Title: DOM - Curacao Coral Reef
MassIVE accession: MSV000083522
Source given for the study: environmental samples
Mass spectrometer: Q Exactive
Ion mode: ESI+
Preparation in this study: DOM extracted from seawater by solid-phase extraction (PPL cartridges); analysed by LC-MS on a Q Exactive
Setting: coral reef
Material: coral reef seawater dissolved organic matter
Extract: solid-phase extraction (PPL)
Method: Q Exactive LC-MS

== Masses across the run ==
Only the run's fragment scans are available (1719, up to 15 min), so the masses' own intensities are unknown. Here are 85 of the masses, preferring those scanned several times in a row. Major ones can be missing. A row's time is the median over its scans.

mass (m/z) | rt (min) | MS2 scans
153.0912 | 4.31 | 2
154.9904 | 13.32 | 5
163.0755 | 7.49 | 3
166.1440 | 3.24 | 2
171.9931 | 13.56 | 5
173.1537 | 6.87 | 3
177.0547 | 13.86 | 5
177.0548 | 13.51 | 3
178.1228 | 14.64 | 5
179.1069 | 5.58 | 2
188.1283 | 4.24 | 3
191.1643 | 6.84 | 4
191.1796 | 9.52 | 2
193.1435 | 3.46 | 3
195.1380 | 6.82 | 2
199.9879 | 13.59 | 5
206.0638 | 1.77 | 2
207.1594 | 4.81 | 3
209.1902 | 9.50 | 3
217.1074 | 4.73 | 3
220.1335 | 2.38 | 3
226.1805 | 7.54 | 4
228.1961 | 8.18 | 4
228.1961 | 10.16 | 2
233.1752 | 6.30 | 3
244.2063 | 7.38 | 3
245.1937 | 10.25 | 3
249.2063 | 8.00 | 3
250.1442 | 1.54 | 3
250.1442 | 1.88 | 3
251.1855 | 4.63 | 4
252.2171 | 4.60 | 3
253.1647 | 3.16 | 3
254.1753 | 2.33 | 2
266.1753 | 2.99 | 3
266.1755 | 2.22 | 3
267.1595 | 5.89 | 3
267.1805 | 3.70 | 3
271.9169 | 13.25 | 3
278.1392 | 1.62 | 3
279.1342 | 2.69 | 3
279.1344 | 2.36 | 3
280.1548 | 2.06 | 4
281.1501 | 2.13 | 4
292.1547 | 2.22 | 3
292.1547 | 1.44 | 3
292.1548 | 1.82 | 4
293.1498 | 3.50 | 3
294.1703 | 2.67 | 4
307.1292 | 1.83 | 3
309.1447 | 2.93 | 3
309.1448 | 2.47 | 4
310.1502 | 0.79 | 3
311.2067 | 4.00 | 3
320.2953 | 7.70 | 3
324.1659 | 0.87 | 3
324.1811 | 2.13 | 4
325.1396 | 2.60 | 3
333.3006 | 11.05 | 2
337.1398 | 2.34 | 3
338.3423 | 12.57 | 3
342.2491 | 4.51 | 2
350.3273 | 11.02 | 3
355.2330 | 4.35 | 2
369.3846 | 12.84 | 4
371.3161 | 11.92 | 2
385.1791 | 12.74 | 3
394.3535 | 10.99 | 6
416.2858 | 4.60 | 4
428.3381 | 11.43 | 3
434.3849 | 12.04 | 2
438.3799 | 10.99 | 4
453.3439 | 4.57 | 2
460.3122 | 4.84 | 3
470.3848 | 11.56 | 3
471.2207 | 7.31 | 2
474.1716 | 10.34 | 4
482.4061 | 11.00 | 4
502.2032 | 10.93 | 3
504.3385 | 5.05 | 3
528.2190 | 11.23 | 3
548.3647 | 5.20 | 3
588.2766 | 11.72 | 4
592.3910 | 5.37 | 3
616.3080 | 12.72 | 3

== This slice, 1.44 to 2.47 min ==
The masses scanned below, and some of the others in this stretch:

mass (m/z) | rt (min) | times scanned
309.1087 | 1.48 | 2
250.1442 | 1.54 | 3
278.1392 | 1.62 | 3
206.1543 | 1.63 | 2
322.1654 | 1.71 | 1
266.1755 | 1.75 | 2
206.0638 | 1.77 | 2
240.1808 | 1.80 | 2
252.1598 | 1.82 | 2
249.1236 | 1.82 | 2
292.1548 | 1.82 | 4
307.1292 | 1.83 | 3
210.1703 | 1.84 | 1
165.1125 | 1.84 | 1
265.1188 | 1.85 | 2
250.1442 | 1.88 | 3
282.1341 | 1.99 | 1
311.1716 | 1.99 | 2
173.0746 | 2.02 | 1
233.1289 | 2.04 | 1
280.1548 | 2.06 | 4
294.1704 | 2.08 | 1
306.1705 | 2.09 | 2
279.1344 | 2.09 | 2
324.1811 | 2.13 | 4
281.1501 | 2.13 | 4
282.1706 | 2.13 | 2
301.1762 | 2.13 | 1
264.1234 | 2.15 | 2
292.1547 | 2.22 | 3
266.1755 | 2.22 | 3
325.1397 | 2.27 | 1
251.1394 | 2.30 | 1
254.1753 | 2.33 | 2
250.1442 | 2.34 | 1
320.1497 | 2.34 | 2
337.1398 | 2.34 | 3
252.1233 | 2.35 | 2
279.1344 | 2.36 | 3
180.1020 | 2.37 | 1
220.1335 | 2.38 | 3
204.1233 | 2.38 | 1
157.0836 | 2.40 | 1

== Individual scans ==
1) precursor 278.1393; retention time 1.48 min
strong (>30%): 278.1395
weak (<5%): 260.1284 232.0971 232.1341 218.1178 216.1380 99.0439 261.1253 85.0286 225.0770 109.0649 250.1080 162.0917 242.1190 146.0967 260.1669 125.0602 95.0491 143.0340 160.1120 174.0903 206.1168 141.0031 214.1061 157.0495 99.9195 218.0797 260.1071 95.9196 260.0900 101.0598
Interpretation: Likely calcium adduct ion: CaC12H25NO2Na+.

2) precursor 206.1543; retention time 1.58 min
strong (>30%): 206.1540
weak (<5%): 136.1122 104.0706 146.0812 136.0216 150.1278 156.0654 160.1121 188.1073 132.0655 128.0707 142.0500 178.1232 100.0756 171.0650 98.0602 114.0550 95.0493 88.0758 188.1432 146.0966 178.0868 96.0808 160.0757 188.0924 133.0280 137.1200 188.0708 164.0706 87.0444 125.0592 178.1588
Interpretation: Likely formula C13H19NO ([M+H]+, ion C13H20NO+).

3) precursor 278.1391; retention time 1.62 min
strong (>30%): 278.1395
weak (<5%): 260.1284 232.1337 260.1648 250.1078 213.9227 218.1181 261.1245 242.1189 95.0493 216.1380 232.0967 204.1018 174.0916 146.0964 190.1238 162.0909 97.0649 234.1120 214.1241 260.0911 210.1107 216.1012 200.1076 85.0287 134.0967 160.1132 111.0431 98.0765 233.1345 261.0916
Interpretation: Composition C15H20NO4+; not identified further.
Assigned peaks: m/z 85.0287 C4H5O2+ | m/z 95.0493 C6H7O+ | m/z 97.0649 C6H9O+ | m/z 134.0967 C9H12N+ | m/z 146.0964 C10H12N+ | m/z 162.0909 C10H12NO+ | m/z 174.0916 C11H12NO+ | m/z 200.1076 C13H14NO+ loss of C2H6O3 | m/z 204.1018 C12H14NO2+ loss of C3H6O2 | m/z 216.1012 C13H14NO2+ loss of C2H6O2 | m/z 216.1380 C14H18NO+ loss of CH2O3 | m/z 218.1181 C13H16NO2+ loss of C2H4O2 | m/z 232.0967 C13H14NO3+ loss of C2H6O | m/z 232.1337 C14H18NO2+ loss of CH2O2 | m/z 234.1120 C13H16NO3+ loss of C2H4O | m/z 250.1078 C13H16NO4+ loss of C2H4 | m/z 260.1284 C15H18NO3+ loss of H2O | m/z 278.1395 C15H20NO4+ (precursor)

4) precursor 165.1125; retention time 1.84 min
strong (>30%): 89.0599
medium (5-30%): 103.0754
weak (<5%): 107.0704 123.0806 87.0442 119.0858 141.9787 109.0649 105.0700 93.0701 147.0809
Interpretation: Likely formula C7H16O4 ([M+H]+, ion C7H17O4+). Class: Organooxygen compounds.
Assigned peaks: m/z 89.0599 C4H9O2+ loss of C3H8O2 | m/z 103.0754 C5H11O2+ loss of C2H6O2 | m/z 107.0704 C4H11O3+ loss of C3H6O

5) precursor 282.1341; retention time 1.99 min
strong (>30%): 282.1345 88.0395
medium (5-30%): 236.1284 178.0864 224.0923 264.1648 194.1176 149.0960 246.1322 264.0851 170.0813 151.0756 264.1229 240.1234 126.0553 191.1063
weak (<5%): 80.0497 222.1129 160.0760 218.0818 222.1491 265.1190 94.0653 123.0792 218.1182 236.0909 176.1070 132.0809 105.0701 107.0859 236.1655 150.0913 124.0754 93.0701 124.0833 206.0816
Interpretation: Likely formula C14H19NO5 ([M+H]+, ion C14H20NO5+).
Assigned peaks: m/z 80.0497 C5H6N+ | m/z 88.0395 C3H6NO2+ | m/z 93.0701 C7H9+ | m/z 94.0653 C6H8N+ | m/z 105.0701 C8H9+ | m/z 107.0859 C8H11+ | m/z 124.0754 C7H10NO+ | m/z 126.0553 C6H8NO2+ | m/z 132.0809 C9H10N+ | m/z 149.0960 C10H13O+ | m/z 150.0913 C9H12NO+ | m/z 151.0756 C9H11O2+ | m/z 160.0760 C10H10NO+ | m/z 170.0813 C8H12NO3+ | m/z 176.1070 C11H14NO+ | m/z 178.0864 C10H12NO2+ | m/z 191.1063 C12H15O2+ loss of C2H5NO3 | m/z 194.1176 C11H16NO2+ loss of C3H4O3 | m/z 206.0816 C11H12NO3+ loss of C3H8O2 | m/z 218.0818 C12H12NO3+ | m/z 218.1182 C13H16NO2+ loss of CH2O2 + H2O | m/z 222.1129 C12H16NO3+ loss of C2H4O2 | m/z 224.0923 C11H14NO4+ loss of C3H6O | m/z 236.0909 C12H14NO4+ loss of C2H6O | m/z 236.1284 C13H18NO3+ loss of CH2O2 | m/z 240.1234 C12H18NO4+ loss of C2H2O | m/z 264.1229 C14H18NO4+ loss of H2O | m/z 282.1345 C14H20NO5+ (precursor)

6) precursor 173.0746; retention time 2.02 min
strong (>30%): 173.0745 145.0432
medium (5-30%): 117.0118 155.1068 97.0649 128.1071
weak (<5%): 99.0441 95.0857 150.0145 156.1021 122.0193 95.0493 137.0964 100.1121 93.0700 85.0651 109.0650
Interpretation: Likely formula C7H12N2OS ([M+H]+, ion C7H13N2OS+).
Assigned peaks: m/z 95.0857 C7H11+ loss of H2N2OS | m/z 97.0649 C6H9O+ loss of CH4N2S | m/z 117.0118 C3H5N2OS+ loss of C4H8 | m/z 145.0432 C5H9N2OS+ loss of C2H4 | m/z 173.0745 C7H13N2OS+ (precursor)

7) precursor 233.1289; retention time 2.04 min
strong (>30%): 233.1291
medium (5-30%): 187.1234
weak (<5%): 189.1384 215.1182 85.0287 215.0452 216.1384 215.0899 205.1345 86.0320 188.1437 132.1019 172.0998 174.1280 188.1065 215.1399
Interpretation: Composition C13H17N2O2+; not identified further.
Assigned peaks: m/z 85.0287 C4H5O2+ | m/z 174.1280 C12H16N+ loss of CHNO2 | m/z 187.1234 C12H15N2+ loss of CH2O2 | m/z 188.1065 C12H14NO+ loss of CH3NO | m/z 189.1384 C12H17N2+ loss of CO2 | m/z 205.1345 C12H17N2O+ loss of CO | m/z 215.1182 C13H15N2O+ loss of H2O | m/z 233.1291 C13H17N2O2+ (precursor)

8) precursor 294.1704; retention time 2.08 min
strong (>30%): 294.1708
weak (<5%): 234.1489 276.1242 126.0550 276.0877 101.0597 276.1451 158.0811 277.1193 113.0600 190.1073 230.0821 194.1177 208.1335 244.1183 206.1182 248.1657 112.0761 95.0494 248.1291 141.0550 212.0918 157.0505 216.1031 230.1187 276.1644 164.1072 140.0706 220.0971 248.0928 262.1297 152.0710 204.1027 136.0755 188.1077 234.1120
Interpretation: Composition C16H24NO4+; not identified further.
Assigned peaks: m/z 95.0494 C6H7O+ | m/z 101.0597 C5H9O2+ | m/z 112.0761 C6H10NO+ | m/z 113.0600 C6H9O2+ | m/z 126.0550 C6H8NO2+ | m/z 136.0755 C8H10NO+ | m/z 140.0706 C7H10NO2+ | m/z 141.0550 C7H9O3+ | m/z 152.0710 C8H10NO2+ | m/z 157.0505 C7H9O4+ | m/z 158.0811 C7H12NO3+ | m/z 164.1072 C10H14NO+ | m/z 188.1077 C12H14NO+ | m/z 190.1073 C8H16NO4+ | m/z 194.1177 C11H16NO2+ | m/z 204.1027 C12H14NO2+ loss of C4H10O2 | m/z 206.1182 C12H16NO2+ loss of C4H8O2 | m/z 208.1335 C12H18NO2+ loss of C4H6O2 | m/z 212.0918 C10H14NO4+ loss of C6H10 | m/z 220.0971 C12H14NO3+ loss of C4H10O | m/z 234.1120 C13H16NO3+ loss of C3H8O | m/z 234.1489 C14H20NO2+ loss of C2H4O2 | m/z 248.1291 C14H18NO3+ loss of C2H6O | m/z 294.1708 C16H24NO4+ (precursor)

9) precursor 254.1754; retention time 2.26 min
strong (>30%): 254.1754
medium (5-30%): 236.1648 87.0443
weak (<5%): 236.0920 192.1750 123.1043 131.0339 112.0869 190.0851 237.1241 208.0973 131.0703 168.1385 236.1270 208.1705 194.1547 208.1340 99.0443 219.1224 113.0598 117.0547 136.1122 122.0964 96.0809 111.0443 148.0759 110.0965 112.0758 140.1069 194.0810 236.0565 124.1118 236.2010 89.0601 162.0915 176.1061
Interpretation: Ion formula probably C14H24NO3+.
Assigned peaks: m/z 87.0443 C4H7O2+ | m/z 96.0809 C6H10N+ | m/z 99.0443 C5H7O2+ | m/z 110.0965 C7H12N+ | m/z 111.0443 C6H7O2+ | m/z 112.0758 C6H10NO+ | m/z 113.0598 C6H9O2+ | m/z 117.0547 C5H9O3+ | m/z 122.0964 C8H12N+ | m/z 124.1118 C8H14N+ | m/z 131.0703 C6H11O3+ | m/z 136.1122 C9H14N+ | m/z 140.1069 C8H14NO+ | m/z 168.1385 C10H18NO+ loss of C4H6O2 | m/z 192.1750 C13H22N+ loss of CH2O3 | m/z 194.1547 C12H20NO+ loss of C2H4O2 | m/z 208.1340 C12H18NO2+ loss of C2H6O | m/z 208.1705 C13H22NO+ loss of CH2O2 | m/z 236.1648 C14H22NO2+ loss of H2O | m/z 254.1754 C14H24NO3+ (precursor)

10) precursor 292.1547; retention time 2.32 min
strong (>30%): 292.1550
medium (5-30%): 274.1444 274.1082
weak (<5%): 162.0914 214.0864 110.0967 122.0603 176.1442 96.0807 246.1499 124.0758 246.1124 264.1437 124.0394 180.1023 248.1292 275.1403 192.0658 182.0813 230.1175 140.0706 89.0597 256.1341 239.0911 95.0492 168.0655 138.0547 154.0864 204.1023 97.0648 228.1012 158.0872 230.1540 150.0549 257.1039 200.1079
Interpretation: Likely formula C16H21NO4 ([M+H]+, ion C16H22NO4+).
Assigned peaks: m/z 95.0492 C6H7O+ | m/z 96.0807 C6H10N+ | m/z 97.0648 C6H9O+ | m/z 110.0967 C7H12N+ | m/z 122.0603 C7H8NO+ | m/z 124.0394 C6H6NO2+ | m/z 124.0758 C7H10NO+ | m/z 138.0547 C7H8NO2+ | m/z 140.0706 C7H10NO2+ | m/z 150.0549 C8H8NO2+ | m/z 154.0864 C8H12NO2+ | m/z 162.0914 C10H12NO+ | m/z 168.0655 C8H10NO3+ | m/z 176.1442 C12H18N+ | m/z 180.1023 C10H14NO2+ | m/z 182.0813 C9H12NO3+ | m/z 192.0658 C10H10NO3+ | m/z 200.1079 C13H14NO+ loss of C3H8O3 | m/z 204.1023 C12H14NO2+ loss of C4H8O2 | m/z 214.0864 C13H12NO2+ | m/z 228.1012 C14H14NO2+ | m/z 230.1175 C14H16NO2+ loss of C2H6O2 | m/z 230.1540 C15H20NO+ loss of CH2O3 | m/z 246.1124 C14H16NO3+ loss of C2H6O | m/z 246.1499 C15H20NO2+ loss of CH2O2 | m/z 248.1292 C14H18NO3+ loss of C2H4O | m/z 256.1341 C16H18NO2+ loss of 2 H2O | m/z 274.1444 C16H20NO3+ loss of H2O | m/z 292.1550 C16H22NO4+ (precursor)

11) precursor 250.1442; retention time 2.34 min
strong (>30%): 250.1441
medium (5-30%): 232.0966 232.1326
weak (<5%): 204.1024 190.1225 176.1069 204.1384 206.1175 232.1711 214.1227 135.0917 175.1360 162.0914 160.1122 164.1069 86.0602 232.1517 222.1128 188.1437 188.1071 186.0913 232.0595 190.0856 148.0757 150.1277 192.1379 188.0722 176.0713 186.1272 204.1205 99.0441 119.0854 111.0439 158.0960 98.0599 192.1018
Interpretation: Composition C14H20NO3+; not identified further.
Assigned peaks: m/z 86.0602 C4H8NO+ | m/z 98.0599 C5H8NO+ | m/z 99.0441 C5H7O2+ | m/z 111.0439 C6H7O2+ | m/z 119.0854 C9H11+ | m/z 148.0757 C9H10NO+ | m/z 150.1277 C10H16N+ | m/z 158.0960 C11H12N+ loss of C3H8O3 | m/z 160.1122 C11H14N+ loss of C3H6O3 | m/z 162.0914 C10H12NO+ loss of C4H8O2 | m/z 164.1069 C10H14NO+ loss of C4H6O2 | m/z 175.1360 C12H17N+• | m/z 176.0713 C10H10NO2+ loss of C4H10O | m/z 176.1069 C11H14NO+ loss of C3H6O2 | m/z 186.0913 C12H12NO+ | m/z 186.1272 C13H16N+ loss of CH2O2 + H2O | m/z 188.1071 C12H14NO+ loss of C2H6O2 | m/z 188.1437 C13H18N+ loss of CH2O3 | m/z 190.0856 C11H12NO2+ loss of C3H8O | m/z 190.1225 C12H16NO+ loss of C2H4O2 | m/z 192.1018 C11H14NO2+ loss of C3H6O | m/z 192.1379 C12H18NO+ loss of C2H2O2 | m/z 204.1024 C12H14NO2+ loss of C2H6O | m/z 204.1384 C13H18NO+ loss of CH2O2 | m/z 206.1175 C12H16NO2+ loss of C2H4O | m/z 214.1227 C14H16NO+ loss of 2 H2O | m/z 222.1128 C12H16NO3+ loss of C2H4 | m/z 232.1326 C14H18NO2+ loss of H2O | m/z 250.1441 C14H20NO3+ (precursor)

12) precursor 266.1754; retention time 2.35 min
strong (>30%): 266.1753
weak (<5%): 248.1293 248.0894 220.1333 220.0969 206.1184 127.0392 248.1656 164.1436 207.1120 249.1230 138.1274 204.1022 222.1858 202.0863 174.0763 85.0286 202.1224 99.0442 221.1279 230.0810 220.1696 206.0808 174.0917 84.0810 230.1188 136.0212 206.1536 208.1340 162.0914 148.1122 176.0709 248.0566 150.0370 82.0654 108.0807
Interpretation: Ion formula probably C15H24NO3+.
Assigned peaks: m/z 82.0654 C5H8N+ | m/z 84.0810 C5H10N+ | m/z 85.0286 C4H5O2+ | m/z 99.0442 C5H7O2+ | m/z 108.0807 C7H10N+ | m/z 127.0392 C6H7O3+ | m/z 138.1274 C9H16N+ | m/z 148.1122 C10H14N+ | m/z 162.0914 C10H12NO+ | m/z 164.1436 C11H18N+ | m/z 202.1224 C13H16NO+ | m/z 204.1022 C12H14NO2+ | m/z 206.1184 C12H16NO2+ loss of C3H8O | m/z 206.1536 C13H20NO+ loss of C2H4O2 | m/z 208.1340 C12H18NO2+ loss of C3H6O | m/z 220.1333 C13H18NO2+ loss of C2H6O | m/z 220.1696 C14H22NO+ loss of CH2O2 | m/z 222.1858 C14H24NO+ loss of CO2 | m/z 248.1656 C15H22NO2+ loss of H2O | m/z 266.1753 C15H24NO3+ (precursor)

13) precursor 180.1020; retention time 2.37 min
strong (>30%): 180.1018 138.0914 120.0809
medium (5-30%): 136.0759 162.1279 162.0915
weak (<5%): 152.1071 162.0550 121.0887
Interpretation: Composition C10H14NO2+; not identified further.
Assigned peaks: m/z 120.0809 C8H10N+ loss of C2H4O2 | m/z 136.0759 C8H10NO+ loss of C2H4O | m/z 138.0914 C8H12NO+ loss of C2H2O | m/z 162.0915 C10H12NO+ loss of H2O | m/z 180.1018 C10H14NO2+ (precursor)

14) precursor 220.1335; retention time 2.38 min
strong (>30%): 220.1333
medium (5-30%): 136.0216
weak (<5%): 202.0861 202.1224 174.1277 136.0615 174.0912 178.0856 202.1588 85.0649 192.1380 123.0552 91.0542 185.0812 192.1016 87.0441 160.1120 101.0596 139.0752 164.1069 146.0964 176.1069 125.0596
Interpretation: Likely formula C13H17NO2 ([M+H]+, ion C13H18NO2+).

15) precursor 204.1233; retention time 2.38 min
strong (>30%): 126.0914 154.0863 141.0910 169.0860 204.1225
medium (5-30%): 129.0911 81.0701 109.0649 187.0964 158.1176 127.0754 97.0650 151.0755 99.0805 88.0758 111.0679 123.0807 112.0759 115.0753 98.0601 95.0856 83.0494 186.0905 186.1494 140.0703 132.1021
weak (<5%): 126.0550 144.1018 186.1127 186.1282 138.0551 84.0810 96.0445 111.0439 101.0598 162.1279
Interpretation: Composition C9H18NO4+; not identified further.
Assigned peaks: m/z 81.0701 C6H9+ | m/z 83.0494 C5H7O+ | m/z 95.0856 C7H11+ | m/z 97.0650 C6H9O+ | m/z 99.0805 C6H11O+ | m/z 109.0649 C7H9O+ | m/z 115.0753 C6H11O2+ loss of C3H7NO2 | m/z 123.0807 C8H11O+ | m/z 127.0754 C7H11O2+ loss of C2H7NO2 | m/z 129.0911 C7H13O2+ loss of C2H5NO2 | m/z 141.0910 C8H13O2+ loss of CH5NO2 | m/z 151.0755 C9H11O2+ loss of 2 H2O + NH3 | m/z 154.0863 C8H12NO2+ | m/z 158.1176 C8H16NO2+ loss of CH2O2 | m/z 169.0860 C9H13O3+ loss of H2O + NH3 | m/z 186.1127 C9H16NO3+ loss of H2O | m/z 187.0964 C9H15O4+ loss of NH3 | m/z 204.1225 C9H18NO4+ (precursor)

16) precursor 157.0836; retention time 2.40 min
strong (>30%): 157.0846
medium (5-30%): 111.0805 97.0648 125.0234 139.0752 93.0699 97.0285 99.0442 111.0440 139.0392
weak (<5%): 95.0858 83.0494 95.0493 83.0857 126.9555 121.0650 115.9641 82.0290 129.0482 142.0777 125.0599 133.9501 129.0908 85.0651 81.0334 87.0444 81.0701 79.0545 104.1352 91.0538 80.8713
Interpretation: Ion formula probably C6H14NaO3+. Another ion of the same compound would help confirm this.

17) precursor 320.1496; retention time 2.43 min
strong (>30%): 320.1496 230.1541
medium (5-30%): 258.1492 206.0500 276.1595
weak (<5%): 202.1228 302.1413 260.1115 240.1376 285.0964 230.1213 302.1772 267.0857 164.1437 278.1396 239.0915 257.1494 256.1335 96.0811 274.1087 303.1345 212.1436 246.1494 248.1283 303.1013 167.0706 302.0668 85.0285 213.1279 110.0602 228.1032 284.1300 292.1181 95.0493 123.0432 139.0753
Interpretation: Likely formula C17H21NO5 ([M+H]+, ion C17H22NO5+).
Assigned peaks: m/z 164.1437 C11H18N+ | m/z 202.1228 C13H16NO+ | m/z 230.1541 C15H20NO+ loss of C2H2O4 | m/z 239.0915 C12H15O5+ loss of C5H7N | m/z 240.1376 C16H18NO+ loss of CH4O4 | m/z 258.1492 C16H20NO2+ loss of CH2O3 | m/z 276.1595 C16H22NO3+ loss of CO2 | m/z 278.1396 C15H20NO4+ loss of C2H2O | m/z 320.1496 C17H22NO5+ (precursor)

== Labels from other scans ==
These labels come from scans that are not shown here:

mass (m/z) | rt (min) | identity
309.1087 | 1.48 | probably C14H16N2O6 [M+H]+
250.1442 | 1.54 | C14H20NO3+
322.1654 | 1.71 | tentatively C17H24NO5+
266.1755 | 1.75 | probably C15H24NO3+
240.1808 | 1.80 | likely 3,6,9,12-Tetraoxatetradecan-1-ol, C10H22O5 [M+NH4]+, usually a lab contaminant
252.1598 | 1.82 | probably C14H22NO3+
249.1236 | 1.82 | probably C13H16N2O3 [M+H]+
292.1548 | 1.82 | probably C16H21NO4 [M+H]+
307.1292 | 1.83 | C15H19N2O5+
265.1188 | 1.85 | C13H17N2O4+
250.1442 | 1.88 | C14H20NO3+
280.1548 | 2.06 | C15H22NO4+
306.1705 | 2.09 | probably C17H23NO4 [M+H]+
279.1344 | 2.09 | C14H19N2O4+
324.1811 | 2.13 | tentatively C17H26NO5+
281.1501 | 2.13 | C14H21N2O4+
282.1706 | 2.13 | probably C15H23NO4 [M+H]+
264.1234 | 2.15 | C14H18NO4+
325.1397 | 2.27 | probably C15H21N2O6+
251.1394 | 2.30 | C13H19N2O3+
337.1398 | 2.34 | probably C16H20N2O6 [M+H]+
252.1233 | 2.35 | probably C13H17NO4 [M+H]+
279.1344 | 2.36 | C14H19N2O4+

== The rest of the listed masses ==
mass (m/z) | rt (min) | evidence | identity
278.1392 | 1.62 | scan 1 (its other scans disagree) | probably a calcium adduct ion
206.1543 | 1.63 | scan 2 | probably C13H19NO [M+H]+
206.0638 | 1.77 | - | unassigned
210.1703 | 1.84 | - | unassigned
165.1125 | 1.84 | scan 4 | probably C7H16O4 [M+H]+
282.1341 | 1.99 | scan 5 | probably C14H19NO5 [M+H]+
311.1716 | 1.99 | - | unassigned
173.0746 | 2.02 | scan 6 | probably C7H12N2OS [M+H]+
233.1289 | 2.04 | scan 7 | C13H17N2O2+
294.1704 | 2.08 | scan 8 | C16H24NO4+
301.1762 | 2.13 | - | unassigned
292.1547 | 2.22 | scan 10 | probably C16H21NO4 [M+H]+
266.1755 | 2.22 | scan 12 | tentatively C15H24NO3+
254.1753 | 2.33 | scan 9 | tentatively C14H24NO3+
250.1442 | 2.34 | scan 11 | C14H20NO3+
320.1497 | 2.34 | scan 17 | probably C17H21NO5 [M+H]+
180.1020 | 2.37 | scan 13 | C10H14NO2+
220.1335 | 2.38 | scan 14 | probably C13H17NO2 [M+H]+
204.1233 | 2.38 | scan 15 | C9H18NO4+
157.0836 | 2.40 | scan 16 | tentatively C6H14NaO3+